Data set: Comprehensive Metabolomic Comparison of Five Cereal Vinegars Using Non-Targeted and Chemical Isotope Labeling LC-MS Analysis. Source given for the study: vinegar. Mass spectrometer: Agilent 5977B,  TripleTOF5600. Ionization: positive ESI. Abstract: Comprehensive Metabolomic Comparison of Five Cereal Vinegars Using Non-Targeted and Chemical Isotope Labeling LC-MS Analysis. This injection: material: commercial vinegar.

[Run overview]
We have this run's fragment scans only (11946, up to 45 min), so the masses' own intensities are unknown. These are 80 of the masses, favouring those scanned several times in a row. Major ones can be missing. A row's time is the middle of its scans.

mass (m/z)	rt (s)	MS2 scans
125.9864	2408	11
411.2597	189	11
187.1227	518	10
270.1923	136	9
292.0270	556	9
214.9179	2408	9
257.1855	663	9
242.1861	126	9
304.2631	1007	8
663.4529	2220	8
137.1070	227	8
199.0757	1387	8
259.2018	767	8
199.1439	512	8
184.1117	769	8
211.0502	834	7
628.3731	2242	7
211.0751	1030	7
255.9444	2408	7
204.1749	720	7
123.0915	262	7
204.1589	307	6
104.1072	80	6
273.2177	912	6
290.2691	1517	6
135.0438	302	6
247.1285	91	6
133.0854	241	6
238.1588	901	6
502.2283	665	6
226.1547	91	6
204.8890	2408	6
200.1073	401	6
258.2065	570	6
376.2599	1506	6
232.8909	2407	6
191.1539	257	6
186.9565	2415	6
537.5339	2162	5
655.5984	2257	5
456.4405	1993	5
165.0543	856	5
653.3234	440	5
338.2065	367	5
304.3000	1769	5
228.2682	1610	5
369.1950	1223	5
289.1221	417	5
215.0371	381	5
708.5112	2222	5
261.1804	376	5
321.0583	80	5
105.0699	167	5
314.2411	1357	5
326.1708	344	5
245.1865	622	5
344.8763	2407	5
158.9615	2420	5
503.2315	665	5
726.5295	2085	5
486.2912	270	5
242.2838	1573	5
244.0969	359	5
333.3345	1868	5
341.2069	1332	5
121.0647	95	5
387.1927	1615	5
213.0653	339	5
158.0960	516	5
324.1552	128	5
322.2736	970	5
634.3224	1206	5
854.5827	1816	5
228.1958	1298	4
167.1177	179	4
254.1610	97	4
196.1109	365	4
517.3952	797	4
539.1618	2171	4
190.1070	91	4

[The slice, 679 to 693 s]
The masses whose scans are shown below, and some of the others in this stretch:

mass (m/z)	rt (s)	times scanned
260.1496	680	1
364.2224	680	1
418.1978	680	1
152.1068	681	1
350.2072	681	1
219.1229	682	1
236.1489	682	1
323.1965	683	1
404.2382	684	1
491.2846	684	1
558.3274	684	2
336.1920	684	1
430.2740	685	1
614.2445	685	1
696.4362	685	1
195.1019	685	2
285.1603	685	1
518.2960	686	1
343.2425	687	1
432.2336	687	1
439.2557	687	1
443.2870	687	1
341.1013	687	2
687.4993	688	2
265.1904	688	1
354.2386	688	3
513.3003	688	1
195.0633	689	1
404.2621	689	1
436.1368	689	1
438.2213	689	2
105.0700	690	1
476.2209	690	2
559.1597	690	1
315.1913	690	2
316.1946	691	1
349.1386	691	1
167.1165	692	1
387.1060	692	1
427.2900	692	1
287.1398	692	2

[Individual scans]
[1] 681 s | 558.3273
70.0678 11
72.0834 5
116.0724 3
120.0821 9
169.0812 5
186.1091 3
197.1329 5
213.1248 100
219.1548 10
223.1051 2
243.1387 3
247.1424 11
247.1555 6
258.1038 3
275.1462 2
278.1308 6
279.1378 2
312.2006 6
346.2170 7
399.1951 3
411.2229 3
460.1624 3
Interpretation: Likely formula C29H43N5O6 ([M+H]+, ion C29H44N5O6+). (p = 0.94). Likely class: Polypeptides.
Fragment ions:
346.2170 C24H28NO+
213.1248 C10H17N2O3+
197.1329 C15H17+
120.0821 C8H10N+
Structure candidates for C29H43N5O6 [M+H]+, most likely first:
CC(C)C(NC(=O)C(N)Cc1ccccc1)C(=O)NC(C(=O)N1CCCC1C(=O)N1CCCC1C(=O)O)C(C)C (in silico) 0.16
other 0.84

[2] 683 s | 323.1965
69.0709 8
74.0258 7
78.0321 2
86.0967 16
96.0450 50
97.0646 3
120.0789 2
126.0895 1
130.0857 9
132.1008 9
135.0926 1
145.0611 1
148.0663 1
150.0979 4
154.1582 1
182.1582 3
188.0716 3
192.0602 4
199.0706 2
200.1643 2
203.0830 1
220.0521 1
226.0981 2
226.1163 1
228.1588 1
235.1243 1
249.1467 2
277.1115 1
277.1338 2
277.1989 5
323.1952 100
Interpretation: Composition C17H27N2O4+; not identified further. (p = 0.98). Likely class: Carboxylic acids and derivatives.
Fragment ions:
323.1952 C17H27N2O4+ (precursor)
130.0857 C6H12NO2+ (loss of C11H15NO2)
97.0646 C6H9O+
96.0450 C5H6NO+
86.0967 C5H12N+
69.0709 C5H9+

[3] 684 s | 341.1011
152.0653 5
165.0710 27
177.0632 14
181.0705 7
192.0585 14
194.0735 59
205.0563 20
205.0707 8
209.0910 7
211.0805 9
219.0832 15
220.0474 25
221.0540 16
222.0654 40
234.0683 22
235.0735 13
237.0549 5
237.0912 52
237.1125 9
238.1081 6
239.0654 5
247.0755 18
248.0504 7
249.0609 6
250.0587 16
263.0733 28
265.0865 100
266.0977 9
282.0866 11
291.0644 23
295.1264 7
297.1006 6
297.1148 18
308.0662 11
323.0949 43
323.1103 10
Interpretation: Likely formula C19H16O6 ([M+H]+, ion C19H17O6+). (p = 0.93).
Fragment ions:
297.1148 C18H17O4+ (loss of CO2)
291.0644 C18H11O4+
265.0865 C17H13O3+ (loss of C2H4O3)
247.0755 C17H11O2+ (loss of C2H6O4)
237.0912 C16H13O2+ (loss of C3H4O4)
237.0549 C15H9O3+ (loss of C4H8O3)
234.0683 C16H10O2+•
194.0735 C14H10O+•
192.0585 C14H8O+•
165.0710 C13H9+ (loss of C6H8O6)

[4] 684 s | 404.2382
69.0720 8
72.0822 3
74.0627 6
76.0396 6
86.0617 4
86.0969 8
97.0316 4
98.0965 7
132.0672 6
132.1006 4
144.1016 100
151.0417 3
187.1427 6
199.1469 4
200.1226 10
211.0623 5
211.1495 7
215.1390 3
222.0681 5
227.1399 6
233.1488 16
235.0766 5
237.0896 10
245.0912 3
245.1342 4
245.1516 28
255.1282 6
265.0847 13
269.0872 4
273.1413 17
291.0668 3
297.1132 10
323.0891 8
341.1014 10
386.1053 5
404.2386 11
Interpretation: Likely formula C18H33N3O7 ([M+H]+, ion C18H34N3O7+). (p = 0.93).
Fragment ions:
404.2386 C18H34N3O7+ (precursor)
245.1516 C11H21N2O4+ (loss of C7H13NO3)
233.1488 C10H21N2O4+ (loss of C8H13NO3)
227.1399 C11H19N2O3+ (loss of C7H15NO4)
211.1495 C16H19+
144.1016 C7H14NO2+
98.0965 C6H12N+
86.0969 C5H12N+
76.0396 C2H6NO2+

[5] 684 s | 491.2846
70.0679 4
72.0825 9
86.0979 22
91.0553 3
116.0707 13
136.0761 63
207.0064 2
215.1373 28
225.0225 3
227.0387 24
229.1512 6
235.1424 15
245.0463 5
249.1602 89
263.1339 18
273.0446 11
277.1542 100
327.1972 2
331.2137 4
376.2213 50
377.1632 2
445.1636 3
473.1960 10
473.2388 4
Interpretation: Likely formula C25H38N4O6 ([M+H]+, ion C25H39N4O6+). (p = 0.97).
Fragment ions:
376.2213 C20H30N3O4+ (loss of C5H9NO2)
277.1542 C15H21N2O3+
263.1339 C9H19N4O5+
249.1602 C14H21N2O2+
136.0761 C8H10NO+
116.0707 C5H10NO2+
Structure candidates for C25H38N4O6 [M+H]+, most likely first:
CC(C)CC(N)C(=O)NC(Cc1ccc(O)cc1)C(=O)NC(C(=O)N1CCCC1C(=O)O)C(C)C (in silico) 0.06
CC(C)CC(NC(=O)C(N)Cc1ccc(O)cc1)C(=O)NC(C(=O)N1CCCC1C(=O)O)C(C)C (in silico) 0.03
CCC(C)C(N)C(=O)NC(Cc1ccc(O)cc1)C(=O)NC(C(=O)N1CCCC1C(=O)O)C(C)C (in silico) 0.03
other 0.88

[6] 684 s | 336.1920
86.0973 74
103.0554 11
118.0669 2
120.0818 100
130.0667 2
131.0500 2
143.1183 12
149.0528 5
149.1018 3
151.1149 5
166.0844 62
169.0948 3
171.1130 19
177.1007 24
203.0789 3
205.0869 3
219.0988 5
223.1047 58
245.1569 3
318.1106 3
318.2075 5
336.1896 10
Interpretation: Tentatively Ile-Gly-Phe, CCC(C)C(N)C(=O)NCC(=O)NC(Cc1ccccc1)C(=O)O or a related isomer (C17H25N3O4, [M+H]+). (p = 0.57).
Fragment ions:
336.1896 C17H26N3O4+ (precursor)
171.1130 C8H15N2O2+ (loss of C9H11NO2)
143.1183 C7H15N2O+ (loss of C10H11NO3)
120.0818 C8H10N+
103.0554 C8H7+
86.0973 C5H12N+

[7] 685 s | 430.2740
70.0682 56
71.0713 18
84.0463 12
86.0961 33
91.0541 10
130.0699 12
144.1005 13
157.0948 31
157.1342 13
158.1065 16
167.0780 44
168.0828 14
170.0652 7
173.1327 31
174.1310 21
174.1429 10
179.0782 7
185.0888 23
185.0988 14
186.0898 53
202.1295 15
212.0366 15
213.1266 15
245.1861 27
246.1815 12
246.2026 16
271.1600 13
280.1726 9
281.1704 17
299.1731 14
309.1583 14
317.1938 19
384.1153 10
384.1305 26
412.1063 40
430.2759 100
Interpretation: Tentative composition C20H37N4O6+. The selected precursor is its M+1 isotope peak. (p = 0.77)

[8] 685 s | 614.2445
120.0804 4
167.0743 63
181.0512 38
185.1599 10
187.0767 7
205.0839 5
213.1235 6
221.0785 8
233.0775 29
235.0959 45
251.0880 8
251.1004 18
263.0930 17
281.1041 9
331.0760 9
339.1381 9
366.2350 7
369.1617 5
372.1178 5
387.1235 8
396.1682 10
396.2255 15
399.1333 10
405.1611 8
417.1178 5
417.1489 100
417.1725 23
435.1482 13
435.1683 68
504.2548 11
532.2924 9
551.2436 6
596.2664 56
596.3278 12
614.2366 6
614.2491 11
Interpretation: Composition C28H40NO14+; not identified further. (p = 0.98). Likely class: Lignan glycosides.
Fragment ions:
614.2491 C28H40NO14+ (precursor)
435.1482 C18H27O12+ (loss of C10H13NO2)
417.1725 C26H25O5+
405.1611 C14H29O13+
396.2255 C17H34NO9+
396.1682 C19H26NO8+
281.1041 C14H17O6+
263.0930 C14H15O5+
235.0959 C13H15O4+
187.0767 C12H11O2+
181.0512 C9H9O4+
167.0743 C12H9N+•

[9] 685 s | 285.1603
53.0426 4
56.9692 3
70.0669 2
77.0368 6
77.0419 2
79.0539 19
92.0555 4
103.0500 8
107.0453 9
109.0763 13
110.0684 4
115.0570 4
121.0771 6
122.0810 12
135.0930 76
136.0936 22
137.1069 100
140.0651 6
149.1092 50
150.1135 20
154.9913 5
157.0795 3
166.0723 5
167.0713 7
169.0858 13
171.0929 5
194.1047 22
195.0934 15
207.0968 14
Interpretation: Low-mass fragments fit 122.0810 C4H12NO3+, 109.0763 C6H9N2+, 103.0500 C3H7N2O2+, 79.0539 C6H7+. Formula: undetermined. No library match.

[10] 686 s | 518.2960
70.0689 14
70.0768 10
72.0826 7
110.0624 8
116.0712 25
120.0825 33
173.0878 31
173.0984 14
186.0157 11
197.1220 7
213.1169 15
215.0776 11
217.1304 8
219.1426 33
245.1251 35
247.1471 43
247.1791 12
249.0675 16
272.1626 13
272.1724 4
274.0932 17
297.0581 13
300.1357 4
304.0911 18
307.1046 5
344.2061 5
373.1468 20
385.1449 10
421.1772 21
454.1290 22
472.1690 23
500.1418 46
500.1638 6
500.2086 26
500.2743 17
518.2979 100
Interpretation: Composition C26H40N5O6+; not identified further. This scan alone may not settle the call.

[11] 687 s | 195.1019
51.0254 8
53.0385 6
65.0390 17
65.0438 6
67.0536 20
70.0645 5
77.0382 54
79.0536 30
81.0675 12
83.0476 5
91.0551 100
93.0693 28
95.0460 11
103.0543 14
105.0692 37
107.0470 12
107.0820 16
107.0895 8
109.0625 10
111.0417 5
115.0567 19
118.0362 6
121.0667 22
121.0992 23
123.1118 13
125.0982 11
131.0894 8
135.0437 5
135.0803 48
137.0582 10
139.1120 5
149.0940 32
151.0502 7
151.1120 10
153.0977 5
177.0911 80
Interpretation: Level 3: related to the [M+H]+ ion of Dihydroactinidiolide, CC1(C)CCCC2(C)OC(=O)C=C12, with +O -H2 (+13.9793 Da). Formula C11H14O3, [M+H]+. The formula is firmer than the structure.
Fragment ions:
177.0911 C11H13O2+ (loss of H2O)
151.1120 C10H15O+ (loss of CO2)
135.0803 C9H11O+ (loss of C2H4O2)
135.0437 C8H7O2+ (loss of C3H8O)
105.0692 C8H9+ (loss of C3H6O3)
103.0543 C8H7+ (loss of C3H8O3)
93.0693 C7H9+ (loss of C4H6O3)
91.0551 C7H7+ (loss of C4H8O3)
79.0536 C6H7+ (loss of C5H8O3)
77.0382 C6H5+ (loss of C5H10O3)
67.0536 C5H7+ (loss of C6H8O3)
65.0390 C5H5+ (loss of C6H10O3)
53.0385 C4H5+ (loss of C7H10O3)

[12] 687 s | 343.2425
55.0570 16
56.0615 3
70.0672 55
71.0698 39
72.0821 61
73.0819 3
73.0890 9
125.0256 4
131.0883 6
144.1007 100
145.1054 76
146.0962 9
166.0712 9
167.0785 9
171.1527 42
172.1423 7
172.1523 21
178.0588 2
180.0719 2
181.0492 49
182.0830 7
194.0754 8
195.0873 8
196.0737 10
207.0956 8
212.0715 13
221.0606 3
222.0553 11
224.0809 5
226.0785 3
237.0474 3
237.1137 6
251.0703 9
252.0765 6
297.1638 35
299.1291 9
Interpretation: Low-mass fragments fit 72.0821 C4H10N+. Formula: undetermined. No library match.

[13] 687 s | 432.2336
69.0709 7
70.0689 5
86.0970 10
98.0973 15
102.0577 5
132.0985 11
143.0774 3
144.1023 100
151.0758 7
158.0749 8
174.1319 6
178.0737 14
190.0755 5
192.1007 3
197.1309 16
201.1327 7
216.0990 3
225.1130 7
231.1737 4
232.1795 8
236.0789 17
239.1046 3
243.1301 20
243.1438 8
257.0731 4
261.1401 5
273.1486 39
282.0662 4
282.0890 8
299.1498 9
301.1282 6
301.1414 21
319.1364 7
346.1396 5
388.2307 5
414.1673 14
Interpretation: Low-mass fragments fit 98.0973 C6H12N+, 86.0970 C5H12N+, 69.0709 C5H9+. Formula: undetermined. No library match.

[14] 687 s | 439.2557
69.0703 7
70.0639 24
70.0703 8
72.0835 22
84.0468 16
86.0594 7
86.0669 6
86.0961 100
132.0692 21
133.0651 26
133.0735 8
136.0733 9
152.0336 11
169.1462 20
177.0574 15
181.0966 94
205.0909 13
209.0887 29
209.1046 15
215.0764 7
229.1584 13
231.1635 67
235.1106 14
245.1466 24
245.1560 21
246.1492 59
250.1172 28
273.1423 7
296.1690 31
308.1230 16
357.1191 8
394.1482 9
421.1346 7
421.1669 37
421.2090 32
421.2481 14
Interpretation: Losses from the precursor: H2O to 421.2481. Low-mass fragments fit 86.0961 C5H12N+, 86.0594 C4H8NO+, 69.0703 C5H9+. Formula: undetermined. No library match.

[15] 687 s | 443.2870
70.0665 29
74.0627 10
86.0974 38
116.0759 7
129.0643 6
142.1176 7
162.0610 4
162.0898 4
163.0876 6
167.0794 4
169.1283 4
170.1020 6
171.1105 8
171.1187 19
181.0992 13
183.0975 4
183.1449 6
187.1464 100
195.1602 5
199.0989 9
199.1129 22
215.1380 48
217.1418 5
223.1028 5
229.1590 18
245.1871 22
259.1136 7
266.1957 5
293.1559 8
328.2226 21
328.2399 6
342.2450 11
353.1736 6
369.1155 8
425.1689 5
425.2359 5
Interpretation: Tentative composition C21H39N4O6+. This scan alone may not settle the call.

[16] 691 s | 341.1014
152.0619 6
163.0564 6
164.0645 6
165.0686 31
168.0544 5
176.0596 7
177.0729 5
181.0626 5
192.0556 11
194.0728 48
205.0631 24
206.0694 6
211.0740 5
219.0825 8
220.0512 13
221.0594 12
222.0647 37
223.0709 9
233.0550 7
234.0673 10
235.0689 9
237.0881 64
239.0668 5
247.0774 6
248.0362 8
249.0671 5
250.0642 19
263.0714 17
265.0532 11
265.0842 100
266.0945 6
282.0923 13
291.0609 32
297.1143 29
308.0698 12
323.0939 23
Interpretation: Losses from the precursor: H2O to 323.0939, CO2 to 297.1143, C6H8O6 to 165.0686. Formula: undetermined. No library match.

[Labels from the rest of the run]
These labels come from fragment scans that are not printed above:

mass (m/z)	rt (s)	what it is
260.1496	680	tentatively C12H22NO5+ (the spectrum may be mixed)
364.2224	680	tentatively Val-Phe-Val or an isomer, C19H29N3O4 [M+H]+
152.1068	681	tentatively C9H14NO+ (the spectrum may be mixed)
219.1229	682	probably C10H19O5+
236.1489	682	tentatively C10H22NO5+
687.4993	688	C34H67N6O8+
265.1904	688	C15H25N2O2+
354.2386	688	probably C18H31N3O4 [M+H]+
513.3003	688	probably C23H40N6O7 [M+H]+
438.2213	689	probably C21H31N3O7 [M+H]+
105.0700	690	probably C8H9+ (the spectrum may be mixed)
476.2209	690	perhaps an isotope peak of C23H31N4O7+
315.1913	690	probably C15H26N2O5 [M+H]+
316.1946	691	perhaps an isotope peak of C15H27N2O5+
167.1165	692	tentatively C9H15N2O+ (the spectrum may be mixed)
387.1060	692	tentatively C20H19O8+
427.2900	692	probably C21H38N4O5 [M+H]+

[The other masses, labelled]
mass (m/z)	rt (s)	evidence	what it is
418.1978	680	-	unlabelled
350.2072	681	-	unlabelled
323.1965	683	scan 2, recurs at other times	C17H27N2O4+ (perhaps background, or a peak's tail)
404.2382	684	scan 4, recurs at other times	probably C18H33N3O7 [M+H]+ (perhaps background, or a peak's tail)
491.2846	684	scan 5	probably C25H38N4O6 [M+H]+
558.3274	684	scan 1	probably C29H43N5O6 [M+H]+
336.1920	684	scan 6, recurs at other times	tentatively Ile-Gly-Phe or an isomer, C17H25N3O4 [M+H]+ (perhaps background, or a peak's tail)
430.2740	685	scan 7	perhaps an isotope peak of C20H37N4O6+
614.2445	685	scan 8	C28H40NO14+
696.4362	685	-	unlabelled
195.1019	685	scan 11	probably C11H14O3 [M+H]+
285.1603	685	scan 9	unlabelled
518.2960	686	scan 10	probably C26H40N5O6+
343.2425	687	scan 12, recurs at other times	unlabelled (perhaps background, or a peak's tail)
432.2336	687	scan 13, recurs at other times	unlabelled (perhaps background, or a peak's tail)
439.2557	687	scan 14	unlabelled
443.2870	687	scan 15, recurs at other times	tentatively C21H39N4O6+ (perhaps background, or a peak's tail)
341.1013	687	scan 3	probably C19H16O6 [M+H]+
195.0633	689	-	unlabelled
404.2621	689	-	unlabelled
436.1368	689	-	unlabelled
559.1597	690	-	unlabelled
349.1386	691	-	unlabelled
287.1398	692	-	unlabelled